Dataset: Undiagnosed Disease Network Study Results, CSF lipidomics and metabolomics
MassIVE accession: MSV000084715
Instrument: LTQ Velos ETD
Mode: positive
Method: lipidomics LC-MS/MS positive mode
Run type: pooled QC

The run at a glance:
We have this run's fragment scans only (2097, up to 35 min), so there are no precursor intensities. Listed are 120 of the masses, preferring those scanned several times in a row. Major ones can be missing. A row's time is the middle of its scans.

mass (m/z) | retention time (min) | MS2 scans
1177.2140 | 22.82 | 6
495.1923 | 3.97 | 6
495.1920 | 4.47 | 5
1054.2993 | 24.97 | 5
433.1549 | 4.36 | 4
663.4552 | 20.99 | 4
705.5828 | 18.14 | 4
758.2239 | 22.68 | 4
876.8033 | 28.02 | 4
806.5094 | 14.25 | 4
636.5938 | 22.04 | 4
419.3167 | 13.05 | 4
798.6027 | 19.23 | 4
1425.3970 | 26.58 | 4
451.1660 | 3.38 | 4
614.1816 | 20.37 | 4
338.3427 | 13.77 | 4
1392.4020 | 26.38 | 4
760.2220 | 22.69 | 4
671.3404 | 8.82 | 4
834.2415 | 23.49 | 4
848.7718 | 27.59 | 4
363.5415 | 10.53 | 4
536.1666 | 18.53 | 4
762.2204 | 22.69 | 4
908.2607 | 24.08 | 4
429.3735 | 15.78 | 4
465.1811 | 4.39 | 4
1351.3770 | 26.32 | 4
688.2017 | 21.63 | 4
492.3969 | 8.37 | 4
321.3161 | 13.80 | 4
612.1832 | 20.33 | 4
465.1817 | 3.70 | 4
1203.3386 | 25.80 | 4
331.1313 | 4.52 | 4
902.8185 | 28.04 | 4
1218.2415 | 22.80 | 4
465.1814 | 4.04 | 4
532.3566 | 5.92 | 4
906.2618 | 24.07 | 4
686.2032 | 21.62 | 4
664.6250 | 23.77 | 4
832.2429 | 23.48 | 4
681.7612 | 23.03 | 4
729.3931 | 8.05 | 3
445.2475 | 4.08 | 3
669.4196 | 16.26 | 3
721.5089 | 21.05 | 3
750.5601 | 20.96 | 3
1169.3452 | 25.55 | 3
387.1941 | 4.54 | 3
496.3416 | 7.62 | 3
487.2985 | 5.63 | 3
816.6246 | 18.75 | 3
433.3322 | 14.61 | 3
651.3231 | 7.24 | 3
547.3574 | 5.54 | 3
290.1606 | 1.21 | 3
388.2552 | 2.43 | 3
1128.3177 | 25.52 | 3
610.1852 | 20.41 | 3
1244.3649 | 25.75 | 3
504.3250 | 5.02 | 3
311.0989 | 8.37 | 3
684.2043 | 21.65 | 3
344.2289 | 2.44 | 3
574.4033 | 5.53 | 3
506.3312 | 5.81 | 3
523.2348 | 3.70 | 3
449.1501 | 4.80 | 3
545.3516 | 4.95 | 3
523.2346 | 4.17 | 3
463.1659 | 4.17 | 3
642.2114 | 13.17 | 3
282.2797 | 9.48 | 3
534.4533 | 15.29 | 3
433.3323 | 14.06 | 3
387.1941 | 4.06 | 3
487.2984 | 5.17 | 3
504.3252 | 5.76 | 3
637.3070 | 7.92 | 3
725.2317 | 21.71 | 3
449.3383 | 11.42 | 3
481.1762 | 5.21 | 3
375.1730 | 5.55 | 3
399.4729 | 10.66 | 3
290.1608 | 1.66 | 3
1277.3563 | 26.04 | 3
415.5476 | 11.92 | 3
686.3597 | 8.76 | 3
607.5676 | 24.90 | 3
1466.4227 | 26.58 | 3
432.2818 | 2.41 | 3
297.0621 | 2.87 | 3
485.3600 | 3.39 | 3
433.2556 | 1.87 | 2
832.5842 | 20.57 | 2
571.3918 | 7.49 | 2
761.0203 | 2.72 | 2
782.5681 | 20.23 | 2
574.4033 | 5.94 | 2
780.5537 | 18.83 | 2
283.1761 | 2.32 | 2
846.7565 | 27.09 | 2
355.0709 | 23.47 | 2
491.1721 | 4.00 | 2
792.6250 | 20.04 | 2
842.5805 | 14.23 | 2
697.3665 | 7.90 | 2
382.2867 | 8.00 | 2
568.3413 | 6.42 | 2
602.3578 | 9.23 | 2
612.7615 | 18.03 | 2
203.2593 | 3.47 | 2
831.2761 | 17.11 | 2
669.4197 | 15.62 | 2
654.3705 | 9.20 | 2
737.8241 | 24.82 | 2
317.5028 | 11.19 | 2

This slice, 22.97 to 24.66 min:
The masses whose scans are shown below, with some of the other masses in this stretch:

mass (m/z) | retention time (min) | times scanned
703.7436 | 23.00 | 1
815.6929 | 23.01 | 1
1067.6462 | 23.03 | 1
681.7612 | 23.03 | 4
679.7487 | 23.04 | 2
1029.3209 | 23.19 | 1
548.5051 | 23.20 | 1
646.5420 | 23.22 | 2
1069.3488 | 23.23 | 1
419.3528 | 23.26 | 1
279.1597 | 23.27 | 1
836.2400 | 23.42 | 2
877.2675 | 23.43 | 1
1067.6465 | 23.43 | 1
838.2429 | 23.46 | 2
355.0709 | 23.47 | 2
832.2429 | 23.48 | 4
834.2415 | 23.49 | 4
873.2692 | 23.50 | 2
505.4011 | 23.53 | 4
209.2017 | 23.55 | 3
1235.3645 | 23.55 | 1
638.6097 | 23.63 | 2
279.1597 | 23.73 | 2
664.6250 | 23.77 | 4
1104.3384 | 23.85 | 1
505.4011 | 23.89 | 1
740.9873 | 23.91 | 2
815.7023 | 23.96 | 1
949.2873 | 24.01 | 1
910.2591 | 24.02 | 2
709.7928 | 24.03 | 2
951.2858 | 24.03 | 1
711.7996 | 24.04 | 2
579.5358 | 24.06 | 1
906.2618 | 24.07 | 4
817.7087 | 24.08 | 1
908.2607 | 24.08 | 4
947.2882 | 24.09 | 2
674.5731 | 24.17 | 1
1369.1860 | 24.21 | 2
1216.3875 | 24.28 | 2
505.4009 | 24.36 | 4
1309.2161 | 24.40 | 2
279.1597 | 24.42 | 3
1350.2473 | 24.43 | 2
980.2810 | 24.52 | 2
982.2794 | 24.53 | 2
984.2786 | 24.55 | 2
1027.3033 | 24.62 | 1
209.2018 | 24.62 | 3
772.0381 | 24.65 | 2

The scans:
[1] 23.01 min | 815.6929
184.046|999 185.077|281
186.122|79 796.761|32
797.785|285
Tentative composition C47H94N2O6P+. The selected precursor is its M+2 isotope peak.

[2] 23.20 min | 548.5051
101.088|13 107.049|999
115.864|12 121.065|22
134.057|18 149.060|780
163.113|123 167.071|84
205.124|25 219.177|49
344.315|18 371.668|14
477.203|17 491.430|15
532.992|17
[M+NH4]+ of C35H62O3; probably Irganox 1076, CCCCCCCCCCCCCCCCCCOC(=O)CCc1cc(C(C)(C)C)c(O)c(C(C)(C)C)c1 or a near isomer. Likely class: Fatty Acyls.
Annotated peaks: 107.049 = C7H7O+; 149.060 = C9H9O2+; 163.113 = C11H15O+; 167.071 = C9H11O3+

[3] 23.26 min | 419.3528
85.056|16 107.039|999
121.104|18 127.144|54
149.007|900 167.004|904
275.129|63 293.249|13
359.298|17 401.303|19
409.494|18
Tentative composition C27H47O3+. This scan alone may not settle the call. Some main peaks are unassigned, so the spectrum may be mixed.

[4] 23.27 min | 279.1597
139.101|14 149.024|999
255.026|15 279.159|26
C16H23O4+; most likely C16H22O4 as [M+H]+. No structure assigned. Likely class: Benzene and substituted derivatives.
Annotated peaks: 149.024 = C8H5O3+ (loss of C8H18O); 279.159 = C16H23O4+ (precursor)
Chance of each structure for C16H22O4 [M+H]+: Dibutyl phthalate, CCCCOC(=O)c1ccccc1C(=O)OCCCC 0.27; Diisobutyl phthalate, CC(C)COC(=O)c1ccccc1C(=O)OCC(C)C 0.06; Octyl hydrogen phthalate, CCCCCCCCOC(=O)c1ccccc1C(=O)O 0.05; not listed 0.62

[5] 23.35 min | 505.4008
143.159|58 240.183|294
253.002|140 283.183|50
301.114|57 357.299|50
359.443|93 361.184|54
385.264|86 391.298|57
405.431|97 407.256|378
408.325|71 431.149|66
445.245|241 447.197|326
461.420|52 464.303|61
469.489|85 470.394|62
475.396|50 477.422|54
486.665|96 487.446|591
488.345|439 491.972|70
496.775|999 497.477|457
Tentative composition C30H53N2O4+. This scan alone may not settle the call.

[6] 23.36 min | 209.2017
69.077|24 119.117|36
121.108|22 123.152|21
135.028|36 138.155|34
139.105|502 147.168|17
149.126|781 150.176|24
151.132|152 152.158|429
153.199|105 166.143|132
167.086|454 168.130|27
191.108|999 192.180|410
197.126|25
The ion is C13H25N2+. This scan alone may not settle the call.

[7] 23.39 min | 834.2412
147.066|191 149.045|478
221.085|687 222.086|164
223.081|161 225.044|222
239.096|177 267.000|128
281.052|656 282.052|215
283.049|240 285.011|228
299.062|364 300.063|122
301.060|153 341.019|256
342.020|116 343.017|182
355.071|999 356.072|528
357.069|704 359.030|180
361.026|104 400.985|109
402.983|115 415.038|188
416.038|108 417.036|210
Fragments with one fitting formula: 149.045 C5H9O5+, 147.066 C6H11O4+.

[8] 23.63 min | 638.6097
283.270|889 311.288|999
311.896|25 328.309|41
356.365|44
Tentative composition C40H80NO4+. This scan alone may not settle the call. Some main peaks are unassigned, so the spectrum may be mixed.

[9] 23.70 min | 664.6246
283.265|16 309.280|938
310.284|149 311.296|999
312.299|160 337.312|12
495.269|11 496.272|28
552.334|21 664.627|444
C42H82NO4+; most likely C42H82NO4 as [M]+. No structure assigned. This scan alone may not settle the call.
Annotated peaks: 309.280 = C20H37O2+; 311.296 = C20H39O2+; 664.627 = C42H82NO4+ (precursor)
Chance of each structure for C42H82NO4 [M]+: CCCCCCCCC=CCCCCCCCC(=O)OCC[N+](C)(C)CCOC(=O)CCCCCCCCCCCCCCCCC (in silico) 0.19; not listed 0.81

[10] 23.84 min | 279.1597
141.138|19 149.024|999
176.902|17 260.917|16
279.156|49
C16H23O4+; most likely C16H22O4 as [M+H]+. No structure assigned. Likely class: Benzene and substituted derivatives.
Annotated peaks: 149.024 = C8H5O3+ (loss of C8H18O)
Chance of each structure for C16H22O4 [M+H]+: Dibutyl phthalate, CCCCOC(=O)c1ccccc1C(=O)OCCCC 0.27; Diisobutyl phthalate, CC(C)COC(=O)c1ccccc1C(=O)OCC(C)C 0.07; Octyl hydrogen phthalate, CCCCCCCCOC(=O)c1ccccc1C(=O)O 0.07; not listed 0.59

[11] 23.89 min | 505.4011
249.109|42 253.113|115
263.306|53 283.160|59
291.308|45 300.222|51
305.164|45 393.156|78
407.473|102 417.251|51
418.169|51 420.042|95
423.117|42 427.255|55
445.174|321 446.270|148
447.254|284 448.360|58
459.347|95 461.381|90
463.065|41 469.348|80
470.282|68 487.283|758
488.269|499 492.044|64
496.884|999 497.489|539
Tentative composition C30H53N2O4+. This scan alone may not settle the call. Some main peaks are unassigned, so the spectrum may be mixed.

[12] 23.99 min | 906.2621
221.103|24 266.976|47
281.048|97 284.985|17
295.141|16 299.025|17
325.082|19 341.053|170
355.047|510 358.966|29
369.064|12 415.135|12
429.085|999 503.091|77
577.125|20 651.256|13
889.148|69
Reads as siloxane background ion. This scan alone may not settle the call.

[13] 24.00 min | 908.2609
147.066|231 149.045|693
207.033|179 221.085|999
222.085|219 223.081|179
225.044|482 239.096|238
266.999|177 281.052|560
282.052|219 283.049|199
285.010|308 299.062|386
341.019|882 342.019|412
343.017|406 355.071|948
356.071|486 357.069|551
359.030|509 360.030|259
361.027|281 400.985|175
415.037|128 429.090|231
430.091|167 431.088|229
Fragments with one fitting formula: 149.045 C5H9O5+, 147.066 C6H11O4+.

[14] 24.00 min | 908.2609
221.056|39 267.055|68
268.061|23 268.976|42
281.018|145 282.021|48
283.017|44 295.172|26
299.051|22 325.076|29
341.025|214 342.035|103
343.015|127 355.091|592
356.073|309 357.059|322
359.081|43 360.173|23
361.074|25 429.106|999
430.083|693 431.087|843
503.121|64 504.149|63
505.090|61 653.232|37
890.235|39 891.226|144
Reads as siloxane background ion. This scan alone may not settle the call.

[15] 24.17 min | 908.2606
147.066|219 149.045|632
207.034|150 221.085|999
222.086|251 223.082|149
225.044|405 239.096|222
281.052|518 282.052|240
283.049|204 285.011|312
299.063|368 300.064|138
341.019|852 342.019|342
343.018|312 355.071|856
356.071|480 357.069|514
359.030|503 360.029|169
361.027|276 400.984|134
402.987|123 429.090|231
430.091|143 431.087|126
Fragments with one fitting formula: 149.045 C5H9O5+, 147.066 C6H11O4+.

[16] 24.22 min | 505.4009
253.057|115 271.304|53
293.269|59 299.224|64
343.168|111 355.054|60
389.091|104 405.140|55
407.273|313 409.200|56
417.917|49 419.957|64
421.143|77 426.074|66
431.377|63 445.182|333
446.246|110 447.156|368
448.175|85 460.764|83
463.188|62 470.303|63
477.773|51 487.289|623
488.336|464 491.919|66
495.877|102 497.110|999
Tentative composition C30H53N2O4+. This scan alone may not settle the call. Some main peaks are unassigned, so the spectrum may be mixed.

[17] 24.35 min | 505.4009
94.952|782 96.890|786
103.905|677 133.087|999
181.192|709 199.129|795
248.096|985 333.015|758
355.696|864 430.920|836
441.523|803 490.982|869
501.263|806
Tentative composition C30H53N2O4+. This scan alone may not settle the call.

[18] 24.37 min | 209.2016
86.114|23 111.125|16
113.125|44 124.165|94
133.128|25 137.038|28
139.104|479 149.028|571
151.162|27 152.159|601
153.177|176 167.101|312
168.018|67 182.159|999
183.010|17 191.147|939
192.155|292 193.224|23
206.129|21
Tentative composition C13H25N2+. This scan alone may not settle the call.

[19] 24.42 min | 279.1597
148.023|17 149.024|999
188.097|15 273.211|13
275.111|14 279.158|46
C16H23O4+; most likely C16H22O4 as [M+H]+. No structure assigned. Likely class: Benzene and substituted derivatives.
Annotated peaks: 149.024 = C8H5O3+ (loss of C8H18O); 279.158 = C16H23O4+ (precursor)
Chance of each structure for C16H22O4 [M+H]+: Dibutyl phthalate, CCCCOC(=O)c1ccccc1C(=O)OCCCC 0.27; Diisobutyl phthalate, CC(C)COC(=O)c1ccccc1C(=O)OCC(C)C 0.07; Octyl hydrogen phthalate, CCCCCCCCOC(=O)c1ccccc1C(=O)O 0.07; not listed 0.59

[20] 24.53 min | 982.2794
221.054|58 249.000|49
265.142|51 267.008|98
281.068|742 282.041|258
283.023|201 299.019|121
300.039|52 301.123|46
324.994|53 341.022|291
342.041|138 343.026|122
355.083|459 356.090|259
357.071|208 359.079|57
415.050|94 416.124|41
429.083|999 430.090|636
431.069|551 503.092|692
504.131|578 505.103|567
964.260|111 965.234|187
Reads as siloxane background ion. This scan alone may not settle the call.

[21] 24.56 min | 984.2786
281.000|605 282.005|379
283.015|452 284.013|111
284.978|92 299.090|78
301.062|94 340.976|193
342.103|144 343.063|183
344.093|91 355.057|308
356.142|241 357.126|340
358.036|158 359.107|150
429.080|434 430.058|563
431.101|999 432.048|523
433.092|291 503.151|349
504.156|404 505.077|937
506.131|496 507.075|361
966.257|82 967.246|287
Reads as siloxane background ion. This scan alone may not settle the call.

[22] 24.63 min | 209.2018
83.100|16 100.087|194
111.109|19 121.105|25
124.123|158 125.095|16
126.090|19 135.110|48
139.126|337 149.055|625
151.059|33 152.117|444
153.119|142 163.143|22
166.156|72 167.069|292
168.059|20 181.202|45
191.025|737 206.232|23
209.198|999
The ion is C13H25N2+. This scan alone may not settle the call.

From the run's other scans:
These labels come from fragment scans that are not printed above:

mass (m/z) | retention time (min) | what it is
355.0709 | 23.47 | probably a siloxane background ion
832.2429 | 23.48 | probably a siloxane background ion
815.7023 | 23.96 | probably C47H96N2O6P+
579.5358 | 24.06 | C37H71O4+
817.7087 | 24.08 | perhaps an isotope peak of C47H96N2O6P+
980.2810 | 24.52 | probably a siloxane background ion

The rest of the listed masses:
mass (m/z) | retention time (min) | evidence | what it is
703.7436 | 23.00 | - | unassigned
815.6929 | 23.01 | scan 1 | perhaps an isotope peak of C47H94N2O6P+
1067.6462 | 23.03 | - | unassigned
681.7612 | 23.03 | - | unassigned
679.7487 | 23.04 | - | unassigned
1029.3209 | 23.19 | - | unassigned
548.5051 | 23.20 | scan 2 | likely Irganox 1076 or an isomer, C35H62O3 [M+NH4]+, usually a lab contaminant
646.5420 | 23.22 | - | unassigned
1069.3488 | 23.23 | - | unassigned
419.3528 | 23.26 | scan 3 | tentatively C27H47O3+ (the spectrum may be mixed)
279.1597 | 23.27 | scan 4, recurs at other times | probably C16H22O4 [M+H]+ (perhaps background, or a peak's tail)
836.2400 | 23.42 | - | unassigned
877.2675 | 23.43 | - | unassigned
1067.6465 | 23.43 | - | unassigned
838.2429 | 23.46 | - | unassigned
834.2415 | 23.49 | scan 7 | unassigned
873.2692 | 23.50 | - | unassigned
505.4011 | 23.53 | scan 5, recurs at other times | tentatively C30H53N2O4+ (perhaps background, or a peak's tail)
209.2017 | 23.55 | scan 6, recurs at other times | probably C13H25N2+ (perhaps background, or a peak's tail)
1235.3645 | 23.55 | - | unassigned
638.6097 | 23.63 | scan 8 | tentatively C40H80NO4+ (the spectrum may be mixed)
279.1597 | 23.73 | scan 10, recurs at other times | probably C16H22O4 [M+H]+ (perhaps background, or a peak's tail)
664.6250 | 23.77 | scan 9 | probably C42H82NO4 [M]+
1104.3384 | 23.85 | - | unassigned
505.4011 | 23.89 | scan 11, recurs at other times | tentatively C30H53N2O4+ (the spectrum may be mixed) (perhaps background, or a peak's tail)
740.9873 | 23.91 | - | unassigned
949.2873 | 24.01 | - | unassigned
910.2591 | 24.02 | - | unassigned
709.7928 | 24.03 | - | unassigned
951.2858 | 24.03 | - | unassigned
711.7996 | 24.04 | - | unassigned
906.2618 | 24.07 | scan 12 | probably a siloxane background ion
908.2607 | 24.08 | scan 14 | probably a siloxane background ion
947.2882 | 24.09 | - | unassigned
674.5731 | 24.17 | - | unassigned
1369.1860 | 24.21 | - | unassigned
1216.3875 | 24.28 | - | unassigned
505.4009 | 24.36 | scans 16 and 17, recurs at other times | tentatively C30H53N2O4+ (the spectrum may be mixed) (perhaps background, or a peak's tail)
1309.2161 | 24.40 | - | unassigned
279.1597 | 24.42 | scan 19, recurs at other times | probably C16H22O4 [M+H]+ (perhaps background, or a peak's tail)
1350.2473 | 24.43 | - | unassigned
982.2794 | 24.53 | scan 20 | probably a siloxane background ion
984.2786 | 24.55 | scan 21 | probably a siloxane background ion
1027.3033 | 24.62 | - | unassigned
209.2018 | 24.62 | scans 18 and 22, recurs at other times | tentatively C13H25N2+ (perhaps background, or a peak's tail)
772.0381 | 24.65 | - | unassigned